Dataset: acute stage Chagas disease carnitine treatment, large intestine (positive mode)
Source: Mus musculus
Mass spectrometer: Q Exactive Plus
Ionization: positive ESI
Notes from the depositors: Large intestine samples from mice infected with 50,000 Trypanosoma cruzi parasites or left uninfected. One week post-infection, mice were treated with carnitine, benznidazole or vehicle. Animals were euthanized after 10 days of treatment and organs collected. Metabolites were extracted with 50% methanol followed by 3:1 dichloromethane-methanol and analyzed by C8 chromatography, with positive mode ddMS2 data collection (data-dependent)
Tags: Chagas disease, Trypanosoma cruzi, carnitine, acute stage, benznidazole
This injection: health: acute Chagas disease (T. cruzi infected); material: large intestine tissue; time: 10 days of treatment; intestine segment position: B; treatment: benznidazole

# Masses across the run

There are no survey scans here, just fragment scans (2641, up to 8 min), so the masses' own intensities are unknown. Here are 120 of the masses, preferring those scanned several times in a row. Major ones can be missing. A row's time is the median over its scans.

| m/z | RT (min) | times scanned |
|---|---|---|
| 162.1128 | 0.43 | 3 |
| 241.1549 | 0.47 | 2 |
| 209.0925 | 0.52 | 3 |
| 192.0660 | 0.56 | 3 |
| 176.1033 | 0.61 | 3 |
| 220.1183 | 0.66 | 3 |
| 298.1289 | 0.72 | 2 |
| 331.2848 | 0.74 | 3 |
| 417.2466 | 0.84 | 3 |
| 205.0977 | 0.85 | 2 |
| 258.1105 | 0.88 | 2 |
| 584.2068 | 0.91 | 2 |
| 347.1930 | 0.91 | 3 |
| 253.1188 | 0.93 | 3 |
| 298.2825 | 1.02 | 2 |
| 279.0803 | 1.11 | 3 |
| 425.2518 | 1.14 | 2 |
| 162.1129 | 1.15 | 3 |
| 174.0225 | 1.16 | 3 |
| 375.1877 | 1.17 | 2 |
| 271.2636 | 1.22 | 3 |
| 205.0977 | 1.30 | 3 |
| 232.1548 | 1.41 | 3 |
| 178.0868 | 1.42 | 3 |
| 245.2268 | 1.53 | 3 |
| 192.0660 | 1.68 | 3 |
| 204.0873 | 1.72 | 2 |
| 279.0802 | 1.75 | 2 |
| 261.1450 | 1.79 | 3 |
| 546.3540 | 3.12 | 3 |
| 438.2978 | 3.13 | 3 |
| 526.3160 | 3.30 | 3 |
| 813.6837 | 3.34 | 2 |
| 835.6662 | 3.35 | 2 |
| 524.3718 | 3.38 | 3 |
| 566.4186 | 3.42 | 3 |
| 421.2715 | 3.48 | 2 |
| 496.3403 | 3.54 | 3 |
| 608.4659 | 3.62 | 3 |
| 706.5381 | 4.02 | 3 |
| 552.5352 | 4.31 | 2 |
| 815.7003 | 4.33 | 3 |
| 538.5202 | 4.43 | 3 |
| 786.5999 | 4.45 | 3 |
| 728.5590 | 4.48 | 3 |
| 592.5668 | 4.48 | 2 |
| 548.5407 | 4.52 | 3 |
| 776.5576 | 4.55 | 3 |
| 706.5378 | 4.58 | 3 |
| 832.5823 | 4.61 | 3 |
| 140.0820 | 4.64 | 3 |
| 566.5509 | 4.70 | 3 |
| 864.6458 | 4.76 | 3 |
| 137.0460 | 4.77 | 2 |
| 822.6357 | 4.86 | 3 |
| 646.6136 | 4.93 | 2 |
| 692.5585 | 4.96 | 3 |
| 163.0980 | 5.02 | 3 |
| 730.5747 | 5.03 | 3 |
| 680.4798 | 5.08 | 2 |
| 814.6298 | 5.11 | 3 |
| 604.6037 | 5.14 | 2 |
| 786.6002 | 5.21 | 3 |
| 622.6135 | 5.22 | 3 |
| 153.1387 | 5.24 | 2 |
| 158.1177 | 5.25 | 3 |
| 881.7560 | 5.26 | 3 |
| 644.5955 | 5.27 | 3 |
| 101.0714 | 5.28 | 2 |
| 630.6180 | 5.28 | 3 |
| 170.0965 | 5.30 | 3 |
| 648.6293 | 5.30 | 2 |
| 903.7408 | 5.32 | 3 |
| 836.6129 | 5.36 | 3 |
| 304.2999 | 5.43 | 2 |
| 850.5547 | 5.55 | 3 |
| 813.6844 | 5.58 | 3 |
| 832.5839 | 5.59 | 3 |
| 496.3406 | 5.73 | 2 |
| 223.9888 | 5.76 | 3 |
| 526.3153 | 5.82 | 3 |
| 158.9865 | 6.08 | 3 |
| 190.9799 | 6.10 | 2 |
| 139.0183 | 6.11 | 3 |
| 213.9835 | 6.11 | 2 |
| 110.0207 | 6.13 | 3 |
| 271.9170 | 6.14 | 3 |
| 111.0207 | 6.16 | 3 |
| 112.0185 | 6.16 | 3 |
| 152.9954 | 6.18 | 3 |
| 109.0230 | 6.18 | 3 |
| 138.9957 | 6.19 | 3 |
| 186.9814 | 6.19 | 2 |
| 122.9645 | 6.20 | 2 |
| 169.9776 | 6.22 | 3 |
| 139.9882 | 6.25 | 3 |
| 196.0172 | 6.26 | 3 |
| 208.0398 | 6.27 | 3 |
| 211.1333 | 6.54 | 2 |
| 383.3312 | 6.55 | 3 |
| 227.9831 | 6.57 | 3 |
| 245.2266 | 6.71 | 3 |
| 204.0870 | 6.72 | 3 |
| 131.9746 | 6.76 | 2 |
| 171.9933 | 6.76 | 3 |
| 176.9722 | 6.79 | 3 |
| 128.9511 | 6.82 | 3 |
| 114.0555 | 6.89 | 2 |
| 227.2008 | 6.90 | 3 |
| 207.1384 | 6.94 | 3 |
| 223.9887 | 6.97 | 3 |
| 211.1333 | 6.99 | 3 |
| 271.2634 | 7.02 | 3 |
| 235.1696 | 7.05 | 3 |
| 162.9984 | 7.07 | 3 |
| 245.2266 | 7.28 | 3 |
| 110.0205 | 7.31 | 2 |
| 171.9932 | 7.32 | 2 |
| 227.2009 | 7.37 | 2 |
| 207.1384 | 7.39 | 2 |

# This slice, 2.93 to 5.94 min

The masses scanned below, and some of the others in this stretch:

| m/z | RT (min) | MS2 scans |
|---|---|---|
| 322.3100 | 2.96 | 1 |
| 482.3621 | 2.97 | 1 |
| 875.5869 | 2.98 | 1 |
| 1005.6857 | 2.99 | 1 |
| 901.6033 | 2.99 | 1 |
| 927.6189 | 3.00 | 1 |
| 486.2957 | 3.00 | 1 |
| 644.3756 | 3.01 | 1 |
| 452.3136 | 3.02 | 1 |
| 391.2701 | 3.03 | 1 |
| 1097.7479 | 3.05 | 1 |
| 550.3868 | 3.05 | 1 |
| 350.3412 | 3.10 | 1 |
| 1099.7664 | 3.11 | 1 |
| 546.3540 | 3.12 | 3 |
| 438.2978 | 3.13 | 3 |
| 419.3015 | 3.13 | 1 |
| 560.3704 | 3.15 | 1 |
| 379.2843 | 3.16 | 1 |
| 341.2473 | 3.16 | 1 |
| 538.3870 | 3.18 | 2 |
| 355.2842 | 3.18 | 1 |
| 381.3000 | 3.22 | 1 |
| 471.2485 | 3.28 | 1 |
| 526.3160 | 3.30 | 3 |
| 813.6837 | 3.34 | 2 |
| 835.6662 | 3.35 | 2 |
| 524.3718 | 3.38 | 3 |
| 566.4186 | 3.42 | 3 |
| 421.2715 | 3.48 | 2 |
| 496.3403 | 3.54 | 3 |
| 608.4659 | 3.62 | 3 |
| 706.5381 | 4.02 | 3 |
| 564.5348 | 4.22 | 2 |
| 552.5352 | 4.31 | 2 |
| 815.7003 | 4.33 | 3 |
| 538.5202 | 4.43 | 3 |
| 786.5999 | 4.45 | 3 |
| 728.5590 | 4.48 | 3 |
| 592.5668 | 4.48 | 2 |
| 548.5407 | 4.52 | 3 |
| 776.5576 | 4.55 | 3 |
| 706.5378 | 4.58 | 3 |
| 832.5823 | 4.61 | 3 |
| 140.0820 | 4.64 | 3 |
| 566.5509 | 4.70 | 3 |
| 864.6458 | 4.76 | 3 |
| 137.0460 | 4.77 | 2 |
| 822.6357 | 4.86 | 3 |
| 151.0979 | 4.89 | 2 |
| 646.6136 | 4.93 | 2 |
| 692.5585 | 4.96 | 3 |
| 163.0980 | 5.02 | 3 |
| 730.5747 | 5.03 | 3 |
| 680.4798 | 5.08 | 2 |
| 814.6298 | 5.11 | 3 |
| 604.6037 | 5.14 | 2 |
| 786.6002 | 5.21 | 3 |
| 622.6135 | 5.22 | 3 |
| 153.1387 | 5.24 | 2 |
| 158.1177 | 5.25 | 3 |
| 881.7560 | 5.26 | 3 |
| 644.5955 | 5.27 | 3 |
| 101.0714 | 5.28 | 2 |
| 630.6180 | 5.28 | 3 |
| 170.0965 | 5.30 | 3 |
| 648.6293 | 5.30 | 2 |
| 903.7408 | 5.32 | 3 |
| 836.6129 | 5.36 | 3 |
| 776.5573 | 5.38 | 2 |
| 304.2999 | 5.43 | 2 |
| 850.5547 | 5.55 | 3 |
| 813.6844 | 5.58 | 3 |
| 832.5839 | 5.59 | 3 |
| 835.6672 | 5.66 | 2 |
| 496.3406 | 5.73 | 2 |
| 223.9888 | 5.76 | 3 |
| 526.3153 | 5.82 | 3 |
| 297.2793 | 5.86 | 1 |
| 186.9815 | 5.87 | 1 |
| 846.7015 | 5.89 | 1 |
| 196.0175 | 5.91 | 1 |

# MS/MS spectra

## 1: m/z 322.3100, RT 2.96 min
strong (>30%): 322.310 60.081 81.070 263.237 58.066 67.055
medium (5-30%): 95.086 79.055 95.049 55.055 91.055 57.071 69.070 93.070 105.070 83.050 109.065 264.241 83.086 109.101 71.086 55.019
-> Best ion formula, uncertain: C21H40NO+.
Fragment ions: 322.310 C21H40NO+ precursor | 263.237 C18H31O+ (C3H9N lost) | 109.101 C8H13+ | 109.065 C7H9O+ | 105.070 C8H9+ | 95.086 C7H11+ | 95.049 C6H7O+ | 93.070 C7H9+ | 91.055 C7H7+ | 83.086 C6H11+ | 83.050 C5H7O+ | 81.070 C6H9+ | 79.055 C6H7+ | 71.086 C5H11+ | 69.070 C5H9+ | 67.055 C5H7+ | 60.081 C3H10N+ | 58.066 C3H8N+ | 57.071 C4H9+ | 55.055 C4H7+ | 55.019 C3H3O+

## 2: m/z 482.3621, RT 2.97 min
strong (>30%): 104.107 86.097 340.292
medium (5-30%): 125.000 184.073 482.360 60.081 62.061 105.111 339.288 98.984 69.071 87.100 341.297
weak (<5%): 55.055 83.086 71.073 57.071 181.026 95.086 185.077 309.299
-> A weak lead: LPC O-16:0, C24H52NO6P, [M+H]+.
Fragment ions: 482.360 C24H53NO6P+ precursor | 339.288 C21H39O3+ | 184.073 C5H15NO4P+ | 125.000 C2H6O4P+ | 104.107 C5H14NO+ | 98.984 H4O4P+ | 86.097 C5H12N+ | 83.086 C6H11+ | 69.071 C5H9+ | 62.061 C2H8NO+ | 60.081 C3H10N+ | 57.071 C4H9+ | 55.055 C4H7+

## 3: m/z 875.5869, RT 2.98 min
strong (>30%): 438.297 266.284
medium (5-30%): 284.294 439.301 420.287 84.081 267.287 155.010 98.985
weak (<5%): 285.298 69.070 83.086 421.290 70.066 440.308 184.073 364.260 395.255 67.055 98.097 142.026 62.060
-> Best ion formula, uncertain: C42H89N2O12P2+.
Fragment ions: 438.297 C21H45NO6P+ | 420.287 C21H43NO5P+ | 284.294 C18H38NO+ | 266.284 C18H36N+ | 155.010 C3H8O5P+ | 98.985 H4O4P+ | 84.081 C5H10N+ | 69.070 C5H9+

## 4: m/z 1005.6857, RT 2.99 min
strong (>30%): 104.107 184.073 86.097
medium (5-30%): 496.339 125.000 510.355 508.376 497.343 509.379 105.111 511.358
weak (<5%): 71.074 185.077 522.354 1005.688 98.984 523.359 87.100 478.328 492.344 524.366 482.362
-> Small ions: 104.107 C5H14NO+, 86.097 C5H12N+. Commonly read as 104.107 (choline), though other structures fit. No confident formula. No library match.

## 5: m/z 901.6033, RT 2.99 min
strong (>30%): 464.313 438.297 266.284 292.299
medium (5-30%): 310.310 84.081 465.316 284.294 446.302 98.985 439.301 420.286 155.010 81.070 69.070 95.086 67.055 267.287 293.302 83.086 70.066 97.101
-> Small ions: 97.101 C7H13+, 95.086 C7H11+, 84.081 C5H10N+, 83.086 C6H11+, 81.070 C6H9+, 70.066 C4H8N+, 69.070 C5H9+, 67.055 C5H7+. Commonly read as 84.081 (lysine or pipecolate immonium), though other structures fit. No confident formula. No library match.

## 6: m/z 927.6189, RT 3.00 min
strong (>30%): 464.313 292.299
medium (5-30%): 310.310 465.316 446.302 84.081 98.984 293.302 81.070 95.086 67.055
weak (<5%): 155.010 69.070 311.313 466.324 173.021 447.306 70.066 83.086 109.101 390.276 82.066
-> Best ion formula, uncertain: C46H93N2O12P2+.
Fragment ions: 464.313 C23H47NO6P+ | 446.302 C23H45NO5P+ | 310.310 C20H40NO+ | 292.299 C20H38N+ | 173.021 C3H10O6P+ | 155.010 C3H8O5P+ | 98.984 H4O4P+ | 95.086 C7H11+ | 84.081 C5H10N+ | 81.070 C6H9+ | 69.070 C5H9+ | 67.055 C5H7+

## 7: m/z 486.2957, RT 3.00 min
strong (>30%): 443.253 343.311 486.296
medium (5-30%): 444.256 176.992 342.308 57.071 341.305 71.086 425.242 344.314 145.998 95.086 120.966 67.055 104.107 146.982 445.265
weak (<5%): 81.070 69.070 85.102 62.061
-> Likely the lipid LPE O-18:2 (C23H46NO6P, [M+Na]+).
Fragment ions: 486.296 C23H46NNaO6P+ precursor | 443.253 C21H41NaO6P+ (C2H5N lost) | 425.242 C21H39NaO5P+ (C2H7NO lost) | 341.305 C21H41O3+ (C2H5NNaO3P lost) | 176.992 C3H7NaO5P+ | 146.982 C2H5NaO4P+ | 145.998 C2H6NNaO3P+ | 104.107 C5H14NO+ | 95.086 C7H11+ | 85.102 C6H13+ | 81.070 C6H9+ | 71.086 C5H11+ | 69.070 C5H9+ | 67.055 C5H7+ | 62.061 C2H8NO+ | 57.071 C4H9+

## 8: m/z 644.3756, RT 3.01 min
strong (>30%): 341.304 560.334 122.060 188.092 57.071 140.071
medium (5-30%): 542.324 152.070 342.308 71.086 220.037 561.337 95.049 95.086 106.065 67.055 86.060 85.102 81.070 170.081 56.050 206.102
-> Ion C29H59NO12P+, likely [M+H]+ of C29H58NO12P; structure open. Likely class: Glycerophospholipids.
Fragment ions: 542.324 C28H49NO7P+ | 341.304 C21H41O3+ | 220.037 C7H11NO5P+ | 206.102 C8H16NO5+ | 188.092 C8H14NO4+ | 170.081 C8H12NO3+ | 152.070 C8H10NO2+ | 140.071 C7H10NO2+ | 122.060 C7H8NO+ | 106.065 C7H8N+ | 95.086 C7H11+ | 95.049 C6H7O+ | 86.060 C4H8NO+ | 85.102 C6H13+ | 81.070 C6H9+ | 71.086 C5H11+ | 67.055 C5H7+ | 57.071 C4H9+ | 56.050 C3H6N+
Possible structures for C29H58NO12P [M+H]+ (probability): 0.30 CCCCCCCCCCCCCCCCCC(=O)OCC(O)COP(=O)(O)OCCNCC1(O)OCC(O)C(O)C1O | 0.19 CCCCCCCCCCCCCCCCCC(=O)OC(CO)COP(=O)(O)OCCNCC1(O)OCC(O)C(O)C1O | 0.51 none of these

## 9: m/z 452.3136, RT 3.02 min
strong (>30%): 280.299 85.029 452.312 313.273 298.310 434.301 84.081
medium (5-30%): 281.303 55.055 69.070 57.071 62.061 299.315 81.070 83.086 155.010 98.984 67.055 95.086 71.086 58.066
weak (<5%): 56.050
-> A weak lead: LPE O-17:1, C22H46NO6P, [M+H]+.
Fragment ions: 452.312 C22H47NO6P+ precursor | 313.273 C19H37O3+ (C3H10NO3P lost) | 298.310 C19H40NO+ (C3H7O5P lost) | 280.299 C19H38N+ (C3H9O6P lost) | 155.010 C3H8O5P+ | 98.984 H4O4P+ | 95.086 C7H11+ | 85.029 C4H5O2+ | 84.081 C5H10N+ | 83.086 C6H11+ | 81.070 C6H9+ | 71.086 C5H11+ | 69.070 C5H9+ | 67.055 C5H7+ | 62.061 C2H8NO+ | 58.066 C3H8N+ | 57.071 C4H9+ | 56.050 C3H6N+ | 55.055 C4H7+

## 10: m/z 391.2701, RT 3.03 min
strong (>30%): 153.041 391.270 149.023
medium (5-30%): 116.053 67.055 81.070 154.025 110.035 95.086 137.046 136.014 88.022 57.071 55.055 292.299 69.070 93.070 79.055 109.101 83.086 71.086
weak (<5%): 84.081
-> Small ions: 110.035 C4H4N3O+, 109.101 C8H13+, 95.086 C7H11+, 93.070 C7H9+, 83.086 C6H11+, 81.070 C6H9+, 79.055 C6H7+, 71.086 C5H11+, 69.070 C5H9+, 67.055 C5H7+, 57.071 C4H9+, 55.055 C4H7+. Formula candidates: C21H35N4O3+, score 0.18. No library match.

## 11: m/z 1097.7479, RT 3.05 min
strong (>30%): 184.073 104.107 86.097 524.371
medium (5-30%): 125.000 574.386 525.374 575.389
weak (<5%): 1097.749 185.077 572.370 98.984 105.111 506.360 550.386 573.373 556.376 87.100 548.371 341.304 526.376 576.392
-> Best ion formula, uncertain: C54H112N2NaO14P2+.
Fragment ions: 1097.749 C54H112N2NaO14P2+ precursor | 104.107 C5H14NO+ | 86.097 C5H12N+

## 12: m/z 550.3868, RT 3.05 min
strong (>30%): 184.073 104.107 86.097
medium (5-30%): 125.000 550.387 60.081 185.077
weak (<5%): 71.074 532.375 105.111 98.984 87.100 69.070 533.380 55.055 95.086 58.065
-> lysophosphatidylcholine; LPC 20:1; C28H56NO7P; [M+H]+. Double-bond position and branching are not determined.
Fragment ions: 550.387 C28H57NO7P+ precursor | 532.375 C28H55NO6P+ (H2O lost) | 184.073 C5H15NO4P+ | 125.000 C2H6O4P+ | 104.107 C5H14NO+ | 86.097 C5H12N+ | 60.081 C3H10N+

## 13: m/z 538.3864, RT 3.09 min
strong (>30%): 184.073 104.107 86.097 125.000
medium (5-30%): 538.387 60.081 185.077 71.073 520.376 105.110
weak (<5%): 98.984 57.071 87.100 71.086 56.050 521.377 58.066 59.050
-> Fragments are those of a lysophosphatidylcholine. Mass fits LPC 19:0, C27H56NO7P, as [M+H]+. Branching and the place of the chain on the backbone are not determined.
Fragment ions: 538.387 C27H57NO7P+ precursor | 520.376 C27H55NO6P+ (H2O lost) | 184.073 C5H15NO4P+ | 125.000 C2H6O4P+ | 104.107 C5H14NO+ | 86.097 C5H12N+ | 60.081 C3H10N+

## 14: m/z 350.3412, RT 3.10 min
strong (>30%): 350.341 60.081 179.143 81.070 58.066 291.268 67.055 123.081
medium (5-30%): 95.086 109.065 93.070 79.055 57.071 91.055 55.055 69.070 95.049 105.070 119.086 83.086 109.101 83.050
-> Best ion formula, uncertain: C23H44NO+.
Fragment ions: 350.341 C23H44NO+ precursor | 291.268 C20H35O+ (C3H9N lost) | 179.143 C12H19O+ (C11H25N lost) | 123.081 C8H11O+ | 119.086 C9H11+ | 109.101 C8H13+ | 109.065 C7H9O+ | 105.070 C8H9+ | 95.086 C7H11+ | 95.049 C6H7O+ | 93.070 C7H9+ | 91.055 C7H7+ | 83.086 C6H11+ | 83.050 C5H7O+ | 81.070 C6H9+ | 79.055 C6H7+ | 69.070 C5H9+ | 67.055 C5H7+ | 60.081 C3H10N+ | 58.066 C3H8N+ | 57.071 C4H9+ | 55.055 C4H7+
Possible structures for C23H44NO [M]+ (probability): 0.14 CCCCCCCCCCCCCC=CC=CC(=O)CC[N+](C)(C)C (in silico) | 0.86 none of these

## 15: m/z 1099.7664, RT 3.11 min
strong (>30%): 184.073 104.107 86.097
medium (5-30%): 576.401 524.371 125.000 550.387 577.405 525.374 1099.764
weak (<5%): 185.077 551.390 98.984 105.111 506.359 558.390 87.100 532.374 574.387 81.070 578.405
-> Comes out with scan 12, and the two masses fit one molecule, C28H56NO7P, as [M+H]+ there and [2M+H]+ here. So this ion is probably C56H113N2O14P2+.
Fragment ions: 1099.764 C56H113N2O14P2+ precursor | 184.073 C5H15NO4P+ | 125.000 C2H6O4P+ | 104.107 C5H14NO+ | 98.984 H4O4P+ | 86.097 C5H12N+

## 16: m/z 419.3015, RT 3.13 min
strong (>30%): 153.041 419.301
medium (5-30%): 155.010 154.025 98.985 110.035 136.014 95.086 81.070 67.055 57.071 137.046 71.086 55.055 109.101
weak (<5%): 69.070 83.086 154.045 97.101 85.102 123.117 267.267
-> Best ion formula, uncertain: C23H39N4O3+.
Fragment ions: 419.301 C23H39N4O3+ precursor | 154.025 C5H4N3O3+ | 153.041 C5H5N4O2+ | 137.046 C5H5N4O+ | 110.035 C4H4N3O+ | 109.101 C8H13+ | 95.086 C7H11+ | 83.086 C6H11+ | 81.070 C6H9+ | 71.086 C5H11+ | 69.070 C5H9+ | 67.055 C5H7+ | 57.071 C4H9+ | 55.055 C4H7+
Possible structures for C23H38N4O3 [M+H]+ (probability): 0.17 CCCCCCCCCCCCCCCCCC(=O)n1cnc2c(=O)[nH]c(=O)[nH]c21 (in silico) | 0.83 none of these

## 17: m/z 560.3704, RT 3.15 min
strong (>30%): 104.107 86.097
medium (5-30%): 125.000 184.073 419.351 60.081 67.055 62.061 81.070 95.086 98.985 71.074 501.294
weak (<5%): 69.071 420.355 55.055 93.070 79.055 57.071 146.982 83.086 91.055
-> Elutes with scan 13, and together they fit one molecule, C27H56NO7P, as [M+H]+ there and [M+Na]+ here. So this ion is probably C27H56NNaO7P+.
Fragment ions: 501.294 C24H47NaO7P+ (C3H9N lost) | 419.351 C25H48NaO3+ (C2H8NO4P lost) | 104.107 C5H14NO+ | 95.086 C7H11+ | 86.097 C5H12N+ | 81.070 C6H9+ | 69.071 C5H9+ | 67.055 C5H7+ | 62.061 C2H8NO+ | 60.081 C3H10N+ | 55.055 C4H7+

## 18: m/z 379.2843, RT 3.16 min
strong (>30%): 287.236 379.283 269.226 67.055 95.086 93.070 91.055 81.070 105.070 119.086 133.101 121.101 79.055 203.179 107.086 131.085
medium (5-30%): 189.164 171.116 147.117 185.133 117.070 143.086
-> A weak lead: MG 20:4, C23H38O4, [M+H]+.
Fragment ions: 379.283 C23H39O4+ precursor | 287.236 C20H31O+ (C3H8O3 lost) | 269.226 C20H29+ | 203.179 C15H23+ (C8H16O4 lost) | 189.164 C14H21+ (C9H18O4 lost) | 185.133 C14H17+ | 147.117 C11H15+ | 143.086 C11H11+ | 133.101 C10H13+ | 131.085 C10H11+ | 121.101 C9H13+ | 119.086 C9H11+ | 117.070 C9H9+ | 107.086 C8H11+ | 105.070 C8H9+ | 95.086 C7H11+ | 93.070 C7H9+ | 91.055 C7H7+ | 81.070 C6H9+ | 79.055 C6H7+ | 67.055 C5H7+

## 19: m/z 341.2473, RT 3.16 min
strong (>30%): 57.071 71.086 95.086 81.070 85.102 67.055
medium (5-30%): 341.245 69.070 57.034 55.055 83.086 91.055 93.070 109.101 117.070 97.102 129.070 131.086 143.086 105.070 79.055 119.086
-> Best ion formula, uncertain: C21H34NaO2+. This ion alone may not settle the call.
Fragment ions: 341.245 C21H34NaO2+ precursor | 143.086 C11H11+ | 131.086 C10H11+ | 129.070 C10H9+ | 119.086 C9H11+ | 117.070 C9H9+ | 109.101 C8H13+ | 105.070 C8H9+ | 97.102 C7H13+ | 95.086 C7H11+ | 93.070 C7H9+ | 91.055 C7H7+ | 85.102 C6H13+ | 83.086 C6H11+ | 81.070 C6H9+ | 79.055 C6H7+ | 71.086 C5H11+ | 69.070 C5H9+ | 67.055 C5H7+ | 57.071 C4H9+ | 57.034 C3H5O+ | 55.055 C4H7+

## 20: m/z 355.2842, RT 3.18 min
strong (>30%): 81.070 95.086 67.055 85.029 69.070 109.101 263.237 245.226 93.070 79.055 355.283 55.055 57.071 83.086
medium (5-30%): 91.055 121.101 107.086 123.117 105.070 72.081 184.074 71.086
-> Small ions: 123.117 C9H15+, 121.101 C9H13+, 109.101 C8H13+, 107.086 C8H11+, 105.070 C8H9+, 95.086 C7H11+, 93.070 C7H9+, 91.055 C7H7+, 85.029 C4H5O2+, 83.086 C6H11+, 81.070 C6H9+, 79.055 C6H7+, 72.081 C4H10N+, 71.086 C5H11+, 69.070 C5H9+, 67.055 C5H7+, 57.071 C4H9+, 55.055 C4H7+. Commonly read as 91.055 (benzyl or tropylium), though other structures fit. No confident formula. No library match.

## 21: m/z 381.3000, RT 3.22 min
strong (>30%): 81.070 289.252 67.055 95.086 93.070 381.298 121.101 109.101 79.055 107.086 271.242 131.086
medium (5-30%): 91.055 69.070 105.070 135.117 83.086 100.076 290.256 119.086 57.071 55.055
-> Small ions: 135.117 C10H15+, 131.086 C10H11+, 121.101 C9H13+, 119.086 C9H11+, 109.101 C8H13+, 107.086 C8H11+, 105.070 C8H9+, 95.086 C7H11+, 93.070 C7H9+, 91.055 C7H7+, 83.086 C6H11+, 81.070 C6H9+, 79.055 C6H7+, 69.070 C5H9+, 67.055 C5H7+, 57.071 C4H9+, 55.055 C4H7+. Commonly read as 91.055 (benzyl or tropylium), though other structures fit. No confident formula. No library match.

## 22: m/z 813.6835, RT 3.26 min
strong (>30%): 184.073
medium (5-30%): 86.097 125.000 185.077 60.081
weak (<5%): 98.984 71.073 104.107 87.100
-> Lipid: SM 42:2;O2 (C47H93N2O6P, [M+H]+). Sum composition; the individual chains are not resolved.
Fragment ions: 184.073 C5H15NO4P+ | 125.000 C2H6O4P+ | 86.097 C5H12N+ | 60.081 C3H10N+

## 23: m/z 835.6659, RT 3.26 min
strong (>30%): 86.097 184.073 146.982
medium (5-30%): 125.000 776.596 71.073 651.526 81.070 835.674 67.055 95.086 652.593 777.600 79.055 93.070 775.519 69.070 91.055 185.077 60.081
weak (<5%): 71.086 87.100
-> Elutes with scan 22, and together they fit one molecule, C47H93N2O6P, as [M+H]+ there and [M+Na]+ here. The ion is then C47H93N2NaO6P+.
Fragment ions: 835.674 C47H93N2NaO6P+ precursor | 776.596 C44H84NNaO6P+ (C3H9N lost) | 146.982 C2H5NaO4P+ | 95.086 C7H11+ | 93.070 C7H9+ | 91.055 C7H7+ | 86.097 C5H12N+ | 81.070 C6H9+ | 79.055 C6H7+ | 71.086 C5H11+ | 69.070 C5H9+ | 67.055 C5H7+ | 60.081 C3H10N+

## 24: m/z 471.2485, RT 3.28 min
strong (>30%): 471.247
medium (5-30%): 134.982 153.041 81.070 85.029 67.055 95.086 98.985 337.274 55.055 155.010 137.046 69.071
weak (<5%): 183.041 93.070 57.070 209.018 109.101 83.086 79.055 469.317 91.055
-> Ion C22H41NaO7P+, likely [M+Na]+ of C22H41O7P; structure open. A better scan would help confirm this.
Fragment ions: 471.247 C22H41NaO7P+ precursor | 209.018 C4H11NaO6P+ | 134.982 CH5NaO4P+ | 109.101 C8H13+ | 95.086 C7H11+ | 93.070 C7H9+ | 91.055 C7H7+ | 85.029 C4H5O2+ | 83.086 C6H11+ | 81.070 C6H9+ | 79.055 C6H7+ | 69.071 C5H9+ | 67.055 C5H7+ | 57.070 C4H9+ | 55.055 C4H7+
Possible structures for C22H41O7P [M+Na]+ (probability): 0.35 CCCCCC=CCC=CCCCCCCCC(=O)OCC(O)COP(=O)(O)OC | 0.03 CCCCCC=CCC=CCCCCCCCC(=O)OC(CO)COP(=O)(O)OC (in silico) | 0.62 none of these

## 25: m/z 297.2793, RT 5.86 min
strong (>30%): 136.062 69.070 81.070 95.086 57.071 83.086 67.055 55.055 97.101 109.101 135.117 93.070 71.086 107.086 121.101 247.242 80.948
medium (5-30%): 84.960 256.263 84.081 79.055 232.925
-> Small ions: 109.101 C8H13+, 97.101 C7H13+, 95.086 C7H11+, 93.070 C7H9+, 84.081 C5H10N+, 83.086 C6H11+, 81.070 C6H9+, 79.055 C6H7+, 71.086 C5H11+, 69.070 C5H9+, 67.055 C5H7+, 57.071 C4H9+, 55.055 C4H7+. Commonly read as 84.081 (lysine or pipecolate immonium), though other structures fit. No confident formula. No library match.

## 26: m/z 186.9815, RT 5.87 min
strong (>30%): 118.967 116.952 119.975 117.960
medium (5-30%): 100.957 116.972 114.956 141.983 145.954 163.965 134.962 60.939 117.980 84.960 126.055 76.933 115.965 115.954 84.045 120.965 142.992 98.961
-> Reads as inorganic or metal-containing ion.

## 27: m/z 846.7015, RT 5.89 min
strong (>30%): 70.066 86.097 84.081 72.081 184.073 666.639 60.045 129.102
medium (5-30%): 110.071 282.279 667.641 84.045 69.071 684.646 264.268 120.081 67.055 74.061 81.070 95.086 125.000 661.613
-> Losses from the precursor: C6H10O5 to 684.646, C6H12O6 to 666.639. Small ions: 120.081 C8H10N+, 110.071 C5H8N3+, 95.086 C7H11+, 86.097 C5H12N+, 84.081 C5H10N+, 84.045 C4H6NO+, 81.070 C6H9+, 74.061 C3H8NO+, 72.081 C4H10N+, 70.066 C4H8N+, 69.071 C5H9+, 67.055 C5H7+, 60.045 C2H6NO+. Commonly read as 110.071 (histidine immonium), 84.081 (lysine or pipecolate immonium), 84.045 (glutamate or glutamine fragment), though other structures fit. No confident formula. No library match.

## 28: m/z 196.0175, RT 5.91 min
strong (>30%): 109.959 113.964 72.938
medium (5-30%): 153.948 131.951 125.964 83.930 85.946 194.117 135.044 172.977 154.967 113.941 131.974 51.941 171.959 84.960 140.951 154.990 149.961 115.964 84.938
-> Reads as inorganic or metal-containing ion.

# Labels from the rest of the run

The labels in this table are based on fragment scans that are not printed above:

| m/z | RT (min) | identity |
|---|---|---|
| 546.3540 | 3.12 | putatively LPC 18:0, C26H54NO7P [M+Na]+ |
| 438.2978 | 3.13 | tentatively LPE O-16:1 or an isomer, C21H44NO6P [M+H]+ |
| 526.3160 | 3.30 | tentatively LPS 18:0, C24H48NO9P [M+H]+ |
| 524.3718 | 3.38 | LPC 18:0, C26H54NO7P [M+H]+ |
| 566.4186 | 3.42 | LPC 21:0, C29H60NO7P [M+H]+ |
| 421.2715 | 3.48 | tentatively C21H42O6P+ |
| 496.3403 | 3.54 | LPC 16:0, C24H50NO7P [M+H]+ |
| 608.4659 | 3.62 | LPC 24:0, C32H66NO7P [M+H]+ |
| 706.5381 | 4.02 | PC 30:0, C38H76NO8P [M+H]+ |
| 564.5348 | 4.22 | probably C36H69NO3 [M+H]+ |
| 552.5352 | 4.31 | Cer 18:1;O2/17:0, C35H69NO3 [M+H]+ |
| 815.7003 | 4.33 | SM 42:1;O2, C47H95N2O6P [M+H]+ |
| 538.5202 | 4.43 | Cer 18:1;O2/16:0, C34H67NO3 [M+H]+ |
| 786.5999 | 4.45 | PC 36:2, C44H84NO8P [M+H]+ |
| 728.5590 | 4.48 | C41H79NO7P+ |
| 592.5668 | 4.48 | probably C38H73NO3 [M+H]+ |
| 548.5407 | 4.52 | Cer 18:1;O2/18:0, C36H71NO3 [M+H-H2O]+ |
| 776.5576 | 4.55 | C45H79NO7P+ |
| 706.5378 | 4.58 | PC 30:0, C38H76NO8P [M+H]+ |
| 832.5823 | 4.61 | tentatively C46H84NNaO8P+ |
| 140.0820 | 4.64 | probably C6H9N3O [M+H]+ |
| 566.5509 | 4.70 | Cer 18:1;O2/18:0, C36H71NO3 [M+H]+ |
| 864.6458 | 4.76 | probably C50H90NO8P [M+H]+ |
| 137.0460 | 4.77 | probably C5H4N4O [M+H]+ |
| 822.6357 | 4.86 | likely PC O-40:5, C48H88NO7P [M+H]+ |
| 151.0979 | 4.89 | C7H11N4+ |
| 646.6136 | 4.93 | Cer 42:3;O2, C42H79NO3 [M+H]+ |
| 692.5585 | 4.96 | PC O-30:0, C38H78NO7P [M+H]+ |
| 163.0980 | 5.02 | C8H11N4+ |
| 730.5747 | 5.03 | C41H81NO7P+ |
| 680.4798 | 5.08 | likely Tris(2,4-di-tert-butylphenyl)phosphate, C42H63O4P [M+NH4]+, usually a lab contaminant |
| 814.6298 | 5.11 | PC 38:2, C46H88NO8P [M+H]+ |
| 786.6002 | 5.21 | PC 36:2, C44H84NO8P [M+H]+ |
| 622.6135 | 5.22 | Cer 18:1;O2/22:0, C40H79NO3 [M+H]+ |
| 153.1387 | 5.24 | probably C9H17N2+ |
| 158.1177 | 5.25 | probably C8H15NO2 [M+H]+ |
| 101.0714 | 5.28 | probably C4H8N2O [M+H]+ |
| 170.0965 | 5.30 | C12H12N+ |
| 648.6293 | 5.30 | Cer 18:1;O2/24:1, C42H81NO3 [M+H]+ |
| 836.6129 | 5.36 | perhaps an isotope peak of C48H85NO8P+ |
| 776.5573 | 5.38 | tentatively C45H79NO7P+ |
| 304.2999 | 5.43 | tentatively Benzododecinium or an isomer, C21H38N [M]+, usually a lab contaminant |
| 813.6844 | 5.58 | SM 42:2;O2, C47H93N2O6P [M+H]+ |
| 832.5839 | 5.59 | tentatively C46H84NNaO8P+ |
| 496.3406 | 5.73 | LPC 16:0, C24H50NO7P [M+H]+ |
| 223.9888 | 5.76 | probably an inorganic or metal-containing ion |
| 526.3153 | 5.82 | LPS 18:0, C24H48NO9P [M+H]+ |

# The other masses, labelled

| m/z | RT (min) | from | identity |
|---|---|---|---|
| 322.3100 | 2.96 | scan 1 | tentatively C21H40NO+ |
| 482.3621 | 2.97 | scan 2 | tentatively LPC O-16:0, C24H52NO6P [M+H]+ |
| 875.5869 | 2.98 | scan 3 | tentatively C42H89N2O12P2+ |
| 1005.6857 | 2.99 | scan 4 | unknown |
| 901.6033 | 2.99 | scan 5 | unknown |
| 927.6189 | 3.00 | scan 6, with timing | probably [2M+H]+ of the molecule that gives 486.2957 (likely LPE O-18:2) |
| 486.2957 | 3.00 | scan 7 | likely LPE O-18:2, C23H46NO6P [M+Na]+ |
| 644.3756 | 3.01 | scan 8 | probably C29H58NO12P [M+H]+ |
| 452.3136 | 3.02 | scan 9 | tentatively LPE O-17:1, C22H46NO6P [M+H]+ |
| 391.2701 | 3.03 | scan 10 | unknown |
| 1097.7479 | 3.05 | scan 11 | tentatively C54H112N2NaO14P2+ |
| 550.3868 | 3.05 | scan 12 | LPC 20:1, C28H56NO7P [M+H]+ |
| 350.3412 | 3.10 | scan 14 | tentatively C23H44NO+ |
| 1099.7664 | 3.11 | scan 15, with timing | probably [2M+H]+ of the molecule that gives 550.3868 (LPC 20:1) |
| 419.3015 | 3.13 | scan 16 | tentatively C23H39N4O3+ |
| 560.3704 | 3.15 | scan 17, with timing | probably [M+Na]+ of the molecule that gives 538.3870 (LPC 19:0) |
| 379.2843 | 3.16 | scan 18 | tentatively MG 20:4, C23H38O4 [M+H]+ |
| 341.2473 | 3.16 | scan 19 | tentatively C21H34NaO2+ |
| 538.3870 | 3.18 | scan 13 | LPC 19:0, C27H56NO7P [M+H]+ |
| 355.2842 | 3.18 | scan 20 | unknown |
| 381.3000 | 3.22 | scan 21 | unknown |
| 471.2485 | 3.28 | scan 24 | probably C22H41O7P [M+Na]+ |
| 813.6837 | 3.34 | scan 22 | SM 42:2;O2, C47H93N2O6P [M+H]+ |
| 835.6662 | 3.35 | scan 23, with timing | probably [M+Na]+ of the molecule that gives 813.6837 (SM 42:2;O2) |
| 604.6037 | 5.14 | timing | probably [M+H-H2O]+ of the molecule that gives 622.6135 (Cer 18:1;O2/22:0) |
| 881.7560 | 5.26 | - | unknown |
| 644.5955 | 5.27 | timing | probably [M+Na]+ of the molecule that gives 622.6135 (Cer 18:1;O2/22:0) |
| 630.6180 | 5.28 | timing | probably [M+H-H2O]+ of the molecule that gives 648.6293 (Cer 18:1;O2/24:1) |
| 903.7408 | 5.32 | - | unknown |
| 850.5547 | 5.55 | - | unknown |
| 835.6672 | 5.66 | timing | probably [M+Na]+ of the molecule that gives 813.6844 (SM 42:2;O2) |
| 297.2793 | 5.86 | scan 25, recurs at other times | unknown (perhaps background, or a peak's tail) |
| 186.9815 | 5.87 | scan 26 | probably an inorganic or metal-containing ion |
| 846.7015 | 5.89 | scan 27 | unknown |
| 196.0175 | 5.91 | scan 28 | probably an inorganic or metal-containing ion |

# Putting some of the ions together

- At 3.00 min, 2 masses probably come from one molecule, likely LPE O-18:2 (C23H46NO6P): 486.2957 [M+Na]+ and 927.6189 [2M+H]+.
- At 3.05 min, 2 masses probably come from one molecule, LPC 20:1 (C28H56NO7P): 550.3868 [M+H]+ and 1099.7664 [2M+H]+.
- At 3.18 min, 2 masses probably come from one molecule, LPC 19:0 (C27H56NO7P): 538.3870 [M+H]+ and 560.3704 [M+Na]+.
- At 3.34 min, 2 masses probably come from one molecule, SM 42:2;O2 (C47H93N2O6P): 813.6837 [M+H]+ and 835.6662 [M+Na]+.
- At 5.22 min, 3 masses probably come from one molecule, Cer 18:1;O2/22:0 (C40H79NO3): 622.6135 [M+H]+, 644.5955 [M+Na]+ and 604.6037 [M+H-H2O]+.
- At 5.30 min, 2 masses probably come from one molecule, Cer 18:1;O2/24:1 (C42H81NO3): 648.6293 [M+H]+ and 630.6180 [M+H-H2O]+.
- At 5.58 min, 2 masses probably come from one molecule, SM 42:2;O2 (C47H93N2O6P): 813.6844 [M+H]+ and 835.6672 [M+Na]+.